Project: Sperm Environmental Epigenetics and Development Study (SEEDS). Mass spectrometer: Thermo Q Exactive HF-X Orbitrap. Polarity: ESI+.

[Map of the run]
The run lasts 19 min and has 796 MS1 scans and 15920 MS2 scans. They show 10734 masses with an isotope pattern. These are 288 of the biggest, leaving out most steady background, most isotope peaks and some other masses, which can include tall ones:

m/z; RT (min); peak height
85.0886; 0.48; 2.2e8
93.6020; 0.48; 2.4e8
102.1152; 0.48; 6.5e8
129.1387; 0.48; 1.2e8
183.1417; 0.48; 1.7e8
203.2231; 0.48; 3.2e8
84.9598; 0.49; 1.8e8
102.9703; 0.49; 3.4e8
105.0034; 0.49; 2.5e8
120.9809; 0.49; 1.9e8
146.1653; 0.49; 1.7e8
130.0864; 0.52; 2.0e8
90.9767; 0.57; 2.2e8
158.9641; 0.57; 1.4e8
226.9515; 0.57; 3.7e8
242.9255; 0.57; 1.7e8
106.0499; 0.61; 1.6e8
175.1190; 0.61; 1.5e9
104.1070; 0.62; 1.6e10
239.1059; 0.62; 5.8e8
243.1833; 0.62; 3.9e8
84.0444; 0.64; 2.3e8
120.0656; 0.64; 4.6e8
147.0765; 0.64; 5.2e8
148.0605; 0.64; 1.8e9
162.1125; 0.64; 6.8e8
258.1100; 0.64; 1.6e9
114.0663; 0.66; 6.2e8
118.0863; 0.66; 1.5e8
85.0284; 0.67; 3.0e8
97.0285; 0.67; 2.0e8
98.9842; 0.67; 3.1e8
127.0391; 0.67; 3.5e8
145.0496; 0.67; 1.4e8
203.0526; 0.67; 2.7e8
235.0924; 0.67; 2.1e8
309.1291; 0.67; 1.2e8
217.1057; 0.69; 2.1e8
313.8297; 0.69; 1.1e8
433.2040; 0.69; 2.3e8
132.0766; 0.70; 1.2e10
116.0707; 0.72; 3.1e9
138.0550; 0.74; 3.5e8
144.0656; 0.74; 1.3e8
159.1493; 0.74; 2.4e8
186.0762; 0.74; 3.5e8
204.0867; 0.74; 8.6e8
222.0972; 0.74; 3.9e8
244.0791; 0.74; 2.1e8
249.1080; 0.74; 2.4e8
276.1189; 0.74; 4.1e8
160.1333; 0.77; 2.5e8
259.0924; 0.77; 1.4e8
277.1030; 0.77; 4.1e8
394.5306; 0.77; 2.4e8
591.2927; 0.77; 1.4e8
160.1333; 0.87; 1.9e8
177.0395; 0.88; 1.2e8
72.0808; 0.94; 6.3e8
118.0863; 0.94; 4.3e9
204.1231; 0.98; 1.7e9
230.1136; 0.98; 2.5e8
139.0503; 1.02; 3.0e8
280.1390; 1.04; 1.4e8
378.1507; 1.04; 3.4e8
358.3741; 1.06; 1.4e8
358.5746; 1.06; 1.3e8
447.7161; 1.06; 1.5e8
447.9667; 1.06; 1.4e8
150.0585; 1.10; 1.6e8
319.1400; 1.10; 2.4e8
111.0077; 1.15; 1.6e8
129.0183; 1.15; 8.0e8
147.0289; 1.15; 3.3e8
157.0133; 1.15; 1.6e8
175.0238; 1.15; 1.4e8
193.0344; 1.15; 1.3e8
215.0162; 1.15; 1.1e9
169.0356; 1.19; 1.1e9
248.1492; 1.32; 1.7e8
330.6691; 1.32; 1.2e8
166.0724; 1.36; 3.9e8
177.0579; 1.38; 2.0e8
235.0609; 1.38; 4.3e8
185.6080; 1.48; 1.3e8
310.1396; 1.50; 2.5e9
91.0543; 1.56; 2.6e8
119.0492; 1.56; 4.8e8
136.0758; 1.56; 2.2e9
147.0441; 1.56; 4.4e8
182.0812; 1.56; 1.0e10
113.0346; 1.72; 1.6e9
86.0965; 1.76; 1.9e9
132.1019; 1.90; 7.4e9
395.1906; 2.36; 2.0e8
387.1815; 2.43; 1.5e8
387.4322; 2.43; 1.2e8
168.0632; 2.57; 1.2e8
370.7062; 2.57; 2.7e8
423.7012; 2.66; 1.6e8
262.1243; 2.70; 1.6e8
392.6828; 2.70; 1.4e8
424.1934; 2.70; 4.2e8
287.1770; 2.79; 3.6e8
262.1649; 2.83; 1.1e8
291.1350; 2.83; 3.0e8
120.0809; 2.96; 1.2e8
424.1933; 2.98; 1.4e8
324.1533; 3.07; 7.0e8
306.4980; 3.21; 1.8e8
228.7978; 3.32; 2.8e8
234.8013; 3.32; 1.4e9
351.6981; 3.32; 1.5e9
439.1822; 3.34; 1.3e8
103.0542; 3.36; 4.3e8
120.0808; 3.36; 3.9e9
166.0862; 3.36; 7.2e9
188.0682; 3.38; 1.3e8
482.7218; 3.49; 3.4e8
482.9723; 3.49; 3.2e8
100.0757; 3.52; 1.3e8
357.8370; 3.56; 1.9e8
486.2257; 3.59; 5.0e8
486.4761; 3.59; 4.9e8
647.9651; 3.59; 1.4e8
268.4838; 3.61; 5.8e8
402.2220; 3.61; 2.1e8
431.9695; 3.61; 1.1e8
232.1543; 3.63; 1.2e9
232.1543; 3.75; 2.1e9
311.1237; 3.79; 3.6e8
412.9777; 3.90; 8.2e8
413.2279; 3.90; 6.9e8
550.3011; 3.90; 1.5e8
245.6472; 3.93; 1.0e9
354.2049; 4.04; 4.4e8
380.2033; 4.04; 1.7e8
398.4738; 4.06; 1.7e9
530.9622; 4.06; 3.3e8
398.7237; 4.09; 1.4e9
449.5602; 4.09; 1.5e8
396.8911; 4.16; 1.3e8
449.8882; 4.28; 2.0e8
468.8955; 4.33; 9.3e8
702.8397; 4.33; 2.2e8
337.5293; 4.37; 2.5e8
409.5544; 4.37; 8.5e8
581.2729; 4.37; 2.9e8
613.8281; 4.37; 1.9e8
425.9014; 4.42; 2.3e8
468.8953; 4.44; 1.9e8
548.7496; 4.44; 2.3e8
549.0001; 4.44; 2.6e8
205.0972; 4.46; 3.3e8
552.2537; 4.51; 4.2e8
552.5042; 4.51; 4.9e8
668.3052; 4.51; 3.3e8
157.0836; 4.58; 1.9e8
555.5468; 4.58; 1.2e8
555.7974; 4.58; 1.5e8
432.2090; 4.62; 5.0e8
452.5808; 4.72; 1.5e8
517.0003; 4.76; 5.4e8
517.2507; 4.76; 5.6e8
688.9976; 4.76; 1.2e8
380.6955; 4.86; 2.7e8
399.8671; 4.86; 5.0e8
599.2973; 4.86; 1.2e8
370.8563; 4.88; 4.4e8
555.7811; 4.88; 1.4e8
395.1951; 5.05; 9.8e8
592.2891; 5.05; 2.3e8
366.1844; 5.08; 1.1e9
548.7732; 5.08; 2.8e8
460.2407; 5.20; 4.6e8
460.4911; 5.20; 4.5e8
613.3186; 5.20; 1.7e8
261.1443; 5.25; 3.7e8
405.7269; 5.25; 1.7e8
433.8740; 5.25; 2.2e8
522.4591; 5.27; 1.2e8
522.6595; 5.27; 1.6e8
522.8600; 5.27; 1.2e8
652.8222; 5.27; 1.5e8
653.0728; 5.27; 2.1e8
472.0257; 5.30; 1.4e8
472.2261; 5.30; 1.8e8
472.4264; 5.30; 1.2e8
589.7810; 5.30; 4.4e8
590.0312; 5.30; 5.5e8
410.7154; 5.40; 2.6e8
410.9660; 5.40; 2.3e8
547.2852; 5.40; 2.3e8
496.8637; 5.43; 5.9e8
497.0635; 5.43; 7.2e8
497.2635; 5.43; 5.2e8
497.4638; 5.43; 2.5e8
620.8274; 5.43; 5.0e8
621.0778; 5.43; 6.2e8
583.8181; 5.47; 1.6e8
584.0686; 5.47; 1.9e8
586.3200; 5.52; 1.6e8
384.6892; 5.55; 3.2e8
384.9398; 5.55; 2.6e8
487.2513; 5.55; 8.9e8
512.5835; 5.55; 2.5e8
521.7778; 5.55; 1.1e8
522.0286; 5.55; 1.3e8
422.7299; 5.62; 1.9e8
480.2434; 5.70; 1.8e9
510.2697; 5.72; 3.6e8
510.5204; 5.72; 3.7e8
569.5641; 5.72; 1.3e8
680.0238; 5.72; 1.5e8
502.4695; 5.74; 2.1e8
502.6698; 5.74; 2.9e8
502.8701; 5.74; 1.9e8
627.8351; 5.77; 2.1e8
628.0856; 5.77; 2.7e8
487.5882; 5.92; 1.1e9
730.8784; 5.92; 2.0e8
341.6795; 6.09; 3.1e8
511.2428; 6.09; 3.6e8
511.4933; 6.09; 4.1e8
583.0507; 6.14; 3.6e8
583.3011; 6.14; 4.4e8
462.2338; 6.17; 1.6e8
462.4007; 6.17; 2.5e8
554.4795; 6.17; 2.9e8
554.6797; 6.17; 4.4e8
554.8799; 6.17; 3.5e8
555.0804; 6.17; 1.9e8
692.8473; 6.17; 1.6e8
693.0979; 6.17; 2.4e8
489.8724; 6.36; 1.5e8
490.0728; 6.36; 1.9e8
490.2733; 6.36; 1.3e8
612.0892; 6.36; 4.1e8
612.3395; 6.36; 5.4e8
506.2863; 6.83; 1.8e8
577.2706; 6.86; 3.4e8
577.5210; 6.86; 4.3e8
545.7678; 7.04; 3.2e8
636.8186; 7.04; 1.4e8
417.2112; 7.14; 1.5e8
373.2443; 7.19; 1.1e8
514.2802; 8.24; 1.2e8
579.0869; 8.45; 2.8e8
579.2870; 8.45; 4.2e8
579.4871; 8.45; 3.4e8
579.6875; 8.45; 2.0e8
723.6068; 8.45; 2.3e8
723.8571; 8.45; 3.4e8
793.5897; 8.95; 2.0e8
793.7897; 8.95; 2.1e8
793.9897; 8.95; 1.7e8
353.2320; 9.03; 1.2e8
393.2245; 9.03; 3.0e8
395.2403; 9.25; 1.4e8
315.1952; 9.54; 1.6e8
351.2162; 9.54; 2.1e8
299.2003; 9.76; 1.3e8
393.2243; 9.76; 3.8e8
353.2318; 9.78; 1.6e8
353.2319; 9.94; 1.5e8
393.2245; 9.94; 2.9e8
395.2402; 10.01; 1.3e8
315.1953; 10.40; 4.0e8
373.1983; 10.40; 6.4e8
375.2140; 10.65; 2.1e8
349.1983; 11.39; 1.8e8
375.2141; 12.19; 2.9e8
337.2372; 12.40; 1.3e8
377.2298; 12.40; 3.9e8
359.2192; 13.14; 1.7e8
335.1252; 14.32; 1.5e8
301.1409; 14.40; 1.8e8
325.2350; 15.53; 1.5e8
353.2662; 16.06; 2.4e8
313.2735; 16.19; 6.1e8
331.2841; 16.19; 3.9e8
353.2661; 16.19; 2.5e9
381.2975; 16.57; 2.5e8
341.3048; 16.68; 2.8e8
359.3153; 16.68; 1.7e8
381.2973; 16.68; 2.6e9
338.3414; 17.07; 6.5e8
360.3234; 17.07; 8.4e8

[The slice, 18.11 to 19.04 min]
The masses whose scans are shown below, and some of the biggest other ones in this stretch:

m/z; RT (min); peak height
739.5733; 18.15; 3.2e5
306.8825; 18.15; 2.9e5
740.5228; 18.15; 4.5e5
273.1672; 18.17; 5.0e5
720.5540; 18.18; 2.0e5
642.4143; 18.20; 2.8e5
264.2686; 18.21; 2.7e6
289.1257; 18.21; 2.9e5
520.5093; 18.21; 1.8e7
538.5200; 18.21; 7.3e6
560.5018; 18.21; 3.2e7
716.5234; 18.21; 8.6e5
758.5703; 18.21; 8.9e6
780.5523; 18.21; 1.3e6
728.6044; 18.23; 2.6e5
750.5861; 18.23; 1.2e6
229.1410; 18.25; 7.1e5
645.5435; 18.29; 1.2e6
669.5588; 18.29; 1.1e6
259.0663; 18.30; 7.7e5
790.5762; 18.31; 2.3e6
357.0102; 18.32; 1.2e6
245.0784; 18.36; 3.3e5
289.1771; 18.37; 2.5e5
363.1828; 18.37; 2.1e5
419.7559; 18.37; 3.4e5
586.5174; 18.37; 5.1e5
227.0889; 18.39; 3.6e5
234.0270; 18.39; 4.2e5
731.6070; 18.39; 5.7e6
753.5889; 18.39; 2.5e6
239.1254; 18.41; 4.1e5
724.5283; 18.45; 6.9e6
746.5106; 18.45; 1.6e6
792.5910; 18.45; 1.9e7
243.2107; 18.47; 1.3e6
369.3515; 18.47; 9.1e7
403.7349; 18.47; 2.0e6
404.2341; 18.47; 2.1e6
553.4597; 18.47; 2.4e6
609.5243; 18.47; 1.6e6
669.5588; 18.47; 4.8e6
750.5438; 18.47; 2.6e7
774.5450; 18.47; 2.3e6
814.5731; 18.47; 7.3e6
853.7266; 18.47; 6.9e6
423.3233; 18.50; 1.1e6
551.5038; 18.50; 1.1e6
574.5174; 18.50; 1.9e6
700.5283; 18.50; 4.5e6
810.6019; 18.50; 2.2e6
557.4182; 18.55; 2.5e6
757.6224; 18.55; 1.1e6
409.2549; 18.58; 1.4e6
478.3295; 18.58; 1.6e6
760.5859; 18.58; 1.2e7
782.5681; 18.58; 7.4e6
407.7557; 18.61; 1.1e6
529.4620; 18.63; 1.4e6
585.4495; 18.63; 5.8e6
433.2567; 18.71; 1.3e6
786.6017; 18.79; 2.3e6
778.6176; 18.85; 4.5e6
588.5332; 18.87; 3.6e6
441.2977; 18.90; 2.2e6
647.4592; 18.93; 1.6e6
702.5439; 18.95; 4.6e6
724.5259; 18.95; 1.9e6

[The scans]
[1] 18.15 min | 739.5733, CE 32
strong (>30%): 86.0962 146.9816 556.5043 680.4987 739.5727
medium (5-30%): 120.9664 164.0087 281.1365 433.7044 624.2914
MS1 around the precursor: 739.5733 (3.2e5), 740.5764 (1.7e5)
Ion formula C40H81N2NaO6P+; adduct and structure open. (p = 0.98)

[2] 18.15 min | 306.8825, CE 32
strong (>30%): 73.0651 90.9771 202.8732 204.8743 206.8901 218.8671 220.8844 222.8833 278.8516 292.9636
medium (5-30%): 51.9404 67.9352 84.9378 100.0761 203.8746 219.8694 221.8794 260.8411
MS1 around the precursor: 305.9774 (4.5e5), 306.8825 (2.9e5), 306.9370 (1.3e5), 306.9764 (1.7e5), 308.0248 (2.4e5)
Reads as inorganic or metal-containing ion. (p = 0.80) The spectrum may be mixed.

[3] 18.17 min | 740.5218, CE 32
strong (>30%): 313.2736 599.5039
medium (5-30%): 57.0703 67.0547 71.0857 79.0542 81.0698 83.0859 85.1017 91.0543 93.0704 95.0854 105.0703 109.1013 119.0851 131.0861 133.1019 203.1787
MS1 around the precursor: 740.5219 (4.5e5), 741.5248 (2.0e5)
Ion formula C41H75NO8P+; adduct and structure open. (p = 1.00)

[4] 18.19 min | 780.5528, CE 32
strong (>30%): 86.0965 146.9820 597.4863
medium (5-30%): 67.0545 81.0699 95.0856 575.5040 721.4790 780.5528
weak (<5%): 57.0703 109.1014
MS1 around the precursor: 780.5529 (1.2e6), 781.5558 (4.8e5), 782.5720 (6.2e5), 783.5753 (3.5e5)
Ion formula C42H80NNaO8P+; adduct and structure open. (p = 0.96) Likely class: Glycerophospholipids.

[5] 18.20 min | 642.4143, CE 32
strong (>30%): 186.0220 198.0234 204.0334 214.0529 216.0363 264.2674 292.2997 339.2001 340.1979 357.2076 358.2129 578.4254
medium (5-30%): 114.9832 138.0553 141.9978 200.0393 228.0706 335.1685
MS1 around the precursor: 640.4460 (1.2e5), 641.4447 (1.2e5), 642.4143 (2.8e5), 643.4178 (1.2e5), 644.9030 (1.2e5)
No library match. No confident formula. Small ions: 138.0553 C7H8NO2+.

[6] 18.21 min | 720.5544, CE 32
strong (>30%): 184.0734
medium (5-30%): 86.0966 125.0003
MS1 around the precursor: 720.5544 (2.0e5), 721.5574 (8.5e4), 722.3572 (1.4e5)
Fragments are those of a phosphatidylcholine. Mass fits PC 31:0, C39H78NO8P, as [M+H]+.

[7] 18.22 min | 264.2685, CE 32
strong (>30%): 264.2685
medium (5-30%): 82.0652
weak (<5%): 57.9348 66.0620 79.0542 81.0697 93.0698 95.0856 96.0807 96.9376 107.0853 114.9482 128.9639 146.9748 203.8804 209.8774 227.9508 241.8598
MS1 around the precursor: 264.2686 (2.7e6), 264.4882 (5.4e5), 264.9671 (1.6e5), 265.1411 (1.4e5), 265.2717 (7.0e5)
Ion formula C18H34N+; adduct and structure open. May be an in-source fragment. (p = 0.98)

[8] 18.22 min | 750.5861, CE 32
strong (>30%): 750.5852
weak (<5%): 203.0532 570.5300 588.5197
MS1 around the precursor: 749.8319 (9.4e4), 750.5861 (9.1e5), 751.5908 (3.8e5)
Fragment formulas: 588.5197 C34H70NO6+, 203.0532 C6H12NaO6+. Best ion formula, uncertain: C42H81NNaO8+. (p = 0.54)

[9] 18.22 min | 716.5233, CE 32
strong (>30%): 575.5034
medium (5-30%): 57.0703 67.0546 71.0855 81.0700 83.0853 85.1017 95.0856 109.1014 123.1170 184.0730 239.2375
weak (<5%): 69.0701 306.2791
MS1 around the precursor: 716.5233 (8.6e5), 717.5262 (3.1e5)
Ion formula C39H75NO8P+; adduct and structure open. (p = 1.00)

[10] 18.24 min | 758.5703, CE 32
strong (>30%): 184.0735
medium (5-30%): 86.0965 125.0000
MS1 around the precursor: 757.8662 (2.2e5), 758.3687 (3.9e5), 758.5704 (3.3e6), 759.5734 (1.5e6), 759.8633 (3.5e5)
Fragments: 184.0735 C5H15NO4P+, 125.0000 C2H6O4P+, 86.0965 C5H12N+. Lipid PC 34:2 (C42H80NO8P, [M+H]+); chains and positions are not fixed. (p = 0.98)

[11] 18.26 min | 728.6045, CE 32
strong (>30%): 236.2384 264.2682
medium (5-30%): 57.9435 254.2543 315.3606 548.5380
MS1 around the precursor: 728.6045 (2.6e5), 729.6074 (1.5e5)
HexCer 36:1;O2, C42H81NO8, [M+H]+; hexosylceramide by its class-specific fragments. Sum composition; the individual chains are not resolved.

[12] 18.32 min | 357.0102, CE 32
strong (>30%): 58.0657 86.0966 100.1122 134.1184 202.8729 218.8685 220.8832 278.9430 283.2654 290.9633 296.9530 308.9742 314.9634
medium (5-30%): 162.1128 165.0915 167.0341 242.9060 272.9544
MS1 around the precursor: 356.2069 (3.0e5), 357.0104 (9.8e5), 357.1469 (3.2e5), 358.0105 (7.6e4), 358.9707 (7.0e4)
Reads as inorganic or metal-containing ion. (p = 0.80)

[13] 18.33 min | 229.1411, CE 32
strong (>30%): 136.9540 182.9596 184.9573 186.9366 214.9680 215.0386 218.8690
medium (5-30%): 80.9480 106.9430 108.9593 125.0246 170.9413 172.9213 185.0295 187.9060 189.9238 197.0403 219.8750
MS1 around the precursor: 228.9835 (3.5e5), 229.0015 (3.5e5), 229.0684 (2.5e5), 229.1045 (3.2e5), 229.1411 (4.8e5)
Reads as inorganic or metal-containing ion. (p = 0.80) The spectrum may be mixed.

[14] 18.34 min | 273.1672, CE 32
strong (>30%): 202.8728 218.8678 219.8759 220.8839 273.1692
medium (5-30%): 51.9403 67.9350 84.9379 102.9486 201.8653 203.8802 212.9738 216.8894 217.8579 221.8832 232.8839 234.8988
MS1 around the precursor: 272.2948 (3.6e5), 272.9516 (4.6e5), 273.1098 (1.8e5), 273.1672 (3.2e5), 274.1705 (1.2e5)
Reads as inorganic or metal-containing ion. (p = 0.80) The spectrum may be mixed.

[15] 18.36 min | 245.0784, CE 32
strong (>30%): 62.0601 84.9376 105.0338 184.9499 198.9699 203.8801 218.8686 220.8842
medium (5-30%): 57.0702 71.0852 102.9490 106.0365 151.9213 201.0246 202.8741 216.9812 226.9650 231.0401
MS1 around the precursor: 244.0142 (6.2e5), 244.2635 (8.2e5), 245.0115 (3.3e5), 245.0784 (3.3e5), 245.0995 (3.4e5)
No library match. No confident formula. Small ions: 71.0852 C5H11+, 62.0601 C2H8NO+, 57.0702 C4H9+. The spectrum may be mixed.

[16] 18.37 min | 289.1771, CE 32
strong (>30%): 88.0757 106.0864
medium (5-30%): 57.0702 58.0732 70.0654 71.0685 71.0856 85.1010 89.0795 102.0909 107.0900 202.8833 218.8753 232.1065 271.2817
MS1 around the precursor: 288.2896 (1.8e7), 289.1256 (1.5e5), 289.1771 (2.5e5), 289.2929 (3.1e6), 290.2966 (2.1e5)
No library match. No confident formula. Small ions: 106.0864 C4H12NO2+, 88.0757 C4H10NO+, 71.0856 C5H11+, 70.0654 C4H8N+, 57.0702 C4H9+. Possible markers: 70.0654 (proline immonium). The spectrum may be mixed.

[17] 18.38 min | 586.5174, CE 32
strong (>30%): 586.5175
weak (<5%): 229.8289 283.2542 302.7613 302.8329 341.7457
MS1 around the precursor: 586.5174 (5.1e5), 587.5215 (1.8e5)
Reads as inorganic or metal-containing ion. (p = 0.65)

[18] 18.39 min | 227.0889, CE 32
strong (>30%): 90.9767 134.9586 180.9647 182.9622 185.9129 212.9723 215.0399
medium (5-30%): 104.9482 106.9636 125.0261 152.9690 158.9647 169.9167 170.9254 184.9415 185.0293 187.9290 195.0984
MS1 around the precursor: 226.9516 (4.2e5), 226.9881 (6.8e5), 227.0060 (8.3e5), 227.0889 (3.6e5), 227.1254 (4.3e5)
Reads as inorganic or metal-containing ion. (p = 0.80) The spectrum may be mixed.

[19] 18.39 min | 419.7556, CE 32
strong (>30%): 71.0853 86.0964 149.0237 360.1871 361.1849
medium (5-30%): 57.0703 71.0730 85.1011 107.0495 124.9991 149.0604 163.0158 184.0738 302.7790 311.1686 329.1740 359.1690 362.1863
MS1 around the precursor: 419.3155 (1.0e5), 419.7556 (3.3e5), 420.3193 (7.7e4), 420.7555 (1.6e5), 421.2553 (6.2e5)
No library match. No confident formula. Small ions: 107.0495 C7H7O+, 86.0964 C5H12N+, 85.1011 C6H13+, 71.0853 C5H11+, 57.0703 C4H9+.

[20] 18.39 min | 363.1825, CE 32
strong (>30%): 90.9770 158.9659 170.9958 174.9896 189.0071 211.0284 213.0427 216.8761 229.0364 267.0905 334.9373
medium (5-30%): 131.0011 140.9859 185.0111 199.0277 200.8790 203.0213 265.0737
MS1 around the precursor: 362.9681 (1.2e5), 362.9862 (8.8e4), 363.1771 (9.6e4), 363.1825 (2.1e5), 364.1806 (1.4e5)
Reads as metal adduct ion. A better scan would help confirm this. (p = 0.90) The spectrum may be mixed.

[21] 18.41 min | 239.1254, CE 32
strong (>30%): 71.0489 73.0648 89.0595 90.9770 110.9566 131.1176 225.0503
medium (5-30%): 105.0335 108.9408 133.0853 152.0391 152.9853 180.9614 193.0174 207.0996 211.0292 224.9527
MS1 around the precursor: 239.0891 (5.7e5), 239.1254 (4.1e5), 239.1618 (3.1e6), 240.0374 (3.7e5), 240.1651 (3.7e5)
Best ion formula, uncertain: C11H20NaO4+. This spectrum alone may not be enough to confirm it. The spectrum may be mixed.

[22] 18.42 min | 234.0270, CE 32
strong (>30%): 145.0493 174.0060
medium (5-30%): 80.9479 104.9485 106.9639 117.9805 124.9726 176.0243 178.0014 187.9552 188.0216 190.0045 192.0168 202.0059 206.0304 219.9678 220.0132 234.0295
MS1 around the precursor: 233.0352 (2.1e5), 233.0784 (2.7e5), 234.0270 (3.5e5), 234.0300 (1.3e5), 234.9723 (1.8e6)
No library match. Candidate ion formulas, none certain: C6H9N3O5P+, score 0.14. Neutral losses: C2H4O2 to 174.0060. The spectrum may be mixed.

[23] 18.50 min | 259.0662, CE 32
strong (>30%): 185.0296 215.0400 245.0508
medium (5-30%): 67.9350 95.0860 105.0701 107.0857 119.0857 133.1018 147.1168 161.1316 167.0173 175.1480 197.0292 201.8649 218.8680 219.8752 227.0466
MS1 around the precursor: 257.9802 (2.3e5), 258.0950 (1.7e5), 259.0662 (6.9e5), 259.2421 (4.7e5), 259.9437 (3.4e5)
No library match. No confident formula. The spectrum may be mixed.

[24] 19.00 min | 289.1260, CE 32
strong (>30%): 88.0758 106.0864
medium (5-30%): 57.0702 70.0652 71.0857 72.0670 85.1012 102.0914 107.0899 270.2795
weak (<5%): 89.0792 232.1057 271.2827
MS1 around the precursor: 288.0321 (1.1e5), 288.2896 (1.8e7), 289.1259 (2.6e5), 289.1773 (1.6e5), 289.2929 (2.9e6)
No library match. No confident formula. Small ions: 106.0864 C4H12NO2+, 88.0758 C4H10NO+, 71.0857 C5H11+, 70.0652 C4H8N+, 57.0702 C4H9+. Possible markers: 70.0652 (proline immonium). The spectrum may be mixed.

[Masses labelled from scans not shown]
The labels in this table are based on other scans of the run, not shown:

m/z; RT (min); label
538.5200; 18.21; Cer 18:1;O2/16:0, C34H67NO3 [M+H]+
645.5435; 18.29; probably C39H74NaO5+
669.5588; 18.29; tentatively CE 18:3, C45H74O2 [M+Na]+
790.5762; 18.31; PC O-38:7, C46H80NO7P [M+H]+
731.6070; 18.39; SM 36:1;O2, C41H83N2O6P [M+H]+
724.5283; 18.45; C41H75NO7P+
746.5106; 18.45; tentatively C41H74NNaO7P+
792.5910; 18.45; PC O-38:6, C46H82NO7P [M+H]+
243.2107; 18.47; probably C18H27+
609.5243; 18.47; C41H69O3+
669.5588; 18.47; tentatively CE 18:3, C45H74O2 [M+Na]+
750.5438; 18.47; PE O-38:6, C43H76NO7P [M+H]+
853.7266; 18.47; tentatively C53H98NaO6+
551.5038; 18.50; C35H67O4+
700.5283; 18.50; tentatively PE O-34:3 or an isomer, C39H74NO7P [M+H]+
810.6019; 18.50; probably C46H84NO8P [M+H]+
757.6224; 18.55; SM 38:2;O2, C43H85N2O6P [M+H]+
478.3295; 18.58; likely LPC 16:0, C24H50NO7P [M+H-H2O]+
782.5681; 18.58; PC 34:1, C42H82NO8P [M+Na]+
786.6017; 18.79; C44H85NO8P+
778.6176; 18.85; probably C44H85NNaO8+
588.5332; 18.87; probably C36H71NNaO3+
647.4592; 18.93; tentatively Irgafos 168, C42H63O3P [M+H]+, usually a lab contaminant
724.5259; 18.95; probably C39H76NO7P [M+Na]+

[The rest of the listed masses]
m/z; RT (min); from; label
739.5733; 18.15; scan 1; C40H81N2NaO6P+
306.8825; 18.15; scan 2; probably an inorganic or metal-containing ion
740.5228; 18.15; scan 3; C41H75NO8P+
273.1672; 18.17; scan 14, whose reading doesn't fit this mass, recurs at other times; not assigned (perhaps background, or a peak's tail)
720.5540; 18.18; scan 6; PC 31:0, C39H78NO8P [M+H]+
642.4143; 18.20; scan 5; not assigned
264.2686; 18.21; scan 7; probably C18H34N+
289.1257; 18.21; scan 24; not assigned
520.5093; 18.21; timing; probably [M+H-H2O]+ of the molecule that gives 538.5200 (Cer 18:1;O2/16:0)
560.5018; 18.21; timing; probably [M+Na]+ of the molecule that gives 538.5200 (Cer 18:1;O2/16:0)
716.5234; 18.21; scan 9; C39H75NO8P+
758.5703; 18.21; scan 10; PC 34:2, C42H80NO8P [M+H]+
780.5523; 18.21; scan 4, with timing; probably [M+Na]+ of the molecule that gives 758.5703 (PC 34:2)
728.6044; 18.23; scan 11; HexCer 36:1;O2, C42H81NO8 [M+H]+
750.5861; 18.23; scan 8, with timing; probably [M+Na]+ of the molecule that gives 728.6044 (HexCer 36:1;O2)
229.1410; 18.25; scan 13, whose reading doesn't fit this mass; not assigned
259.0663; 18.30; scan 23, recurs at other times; not assigned (perhaps background, or a peak's tail)
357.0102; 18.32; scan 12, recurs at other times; probably an inorganic or metal-containing ion (perhaps background, or a peak's tail)
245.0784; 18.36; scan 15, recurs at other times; not assigned (perhaps background, or a peak's tail)
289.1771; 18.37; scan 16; not assigned
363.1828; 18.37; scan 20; probably a metal adduct ion
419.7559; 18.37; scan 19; not assigned
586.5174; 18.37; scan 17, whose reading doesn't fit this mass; not assigned
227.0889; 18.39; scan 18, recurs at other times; probably an inorganic or metal-containing ion (perhaps background, or a peak's tail)
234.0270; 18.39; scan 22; not assigned
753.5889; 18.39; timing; probably [M+Na]+ of the molecule that gives 731.6070 (SM 36:1;O2)
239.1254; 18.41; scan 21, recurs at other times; tentatively C11H20NaO4+ (the spectrum may be mixed) (perhaps background, or a peak's tail)
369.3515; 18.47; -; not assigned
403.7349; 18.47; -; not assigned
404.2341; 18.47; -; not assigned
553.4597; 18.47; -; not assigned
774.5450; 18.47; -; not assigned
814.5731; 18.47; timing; probably [M+Na]+ of the molecule that gives 792.5910 (PC O-38:6)
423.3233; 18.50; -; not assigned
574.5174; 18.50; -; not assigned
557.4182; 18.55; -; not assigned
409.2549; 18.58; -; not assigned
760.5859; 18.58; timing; probably [M+H]+ of the molecule that gives 782.5681 (PC 34:1)
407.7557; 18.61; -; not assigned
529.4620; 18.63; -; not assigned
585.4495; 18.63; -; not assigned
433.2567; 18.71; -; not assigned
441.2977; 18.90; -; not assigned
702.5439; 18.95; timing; probably [M+H]+ of the molecule that gives 724.5259 (C39H76NO7P)

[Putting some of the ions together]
- At 18.21 min, 2 masses probably come from one molecule, PC 34:2 (C42H80NO8P): 758.5703 [M+H]+ and 780.5523 [M+Na]+.
- At 18.21 min, 3 masses probably come from one molecule, Cer 18:1;O2/16:0 (C34H67NO3): 538.5200 [M+H]+, 560.5018 [M+Na]+ and 520.5093 [M+H-H2O]+.
- At 18.23 min, 2 masses probably come from one molecule, HexCer 36:1;O2 (C42H81NO8): 728.6044 [M+H]+ and 750.5861 [M+Na]+.
- At 18.39 min, 2 masses probably come from one molecule, SM 36:1;O2 (C41H83N2O6P): 731.6070 [M+H]+ and 753.5889 [M+Na]+.
- At 18.45 min, 2 masses probably come from one molecule, PC O-38:6 (C46H82NO7P): 792.5910 [M+H]+ and 814.5731 [M+Na]+.
- At 18.58 min, 2 masses probably come from one molecule, PC 34:1 (C42H82NO8P): 782.5681 [M+Na]+ and 760.5859 [M+H]+.
- At 18.95 min, 2 masses probably come from one molecule, C39H76NO7P: 724.5259 [M+Na]+ and 702.5439 [M+H]+.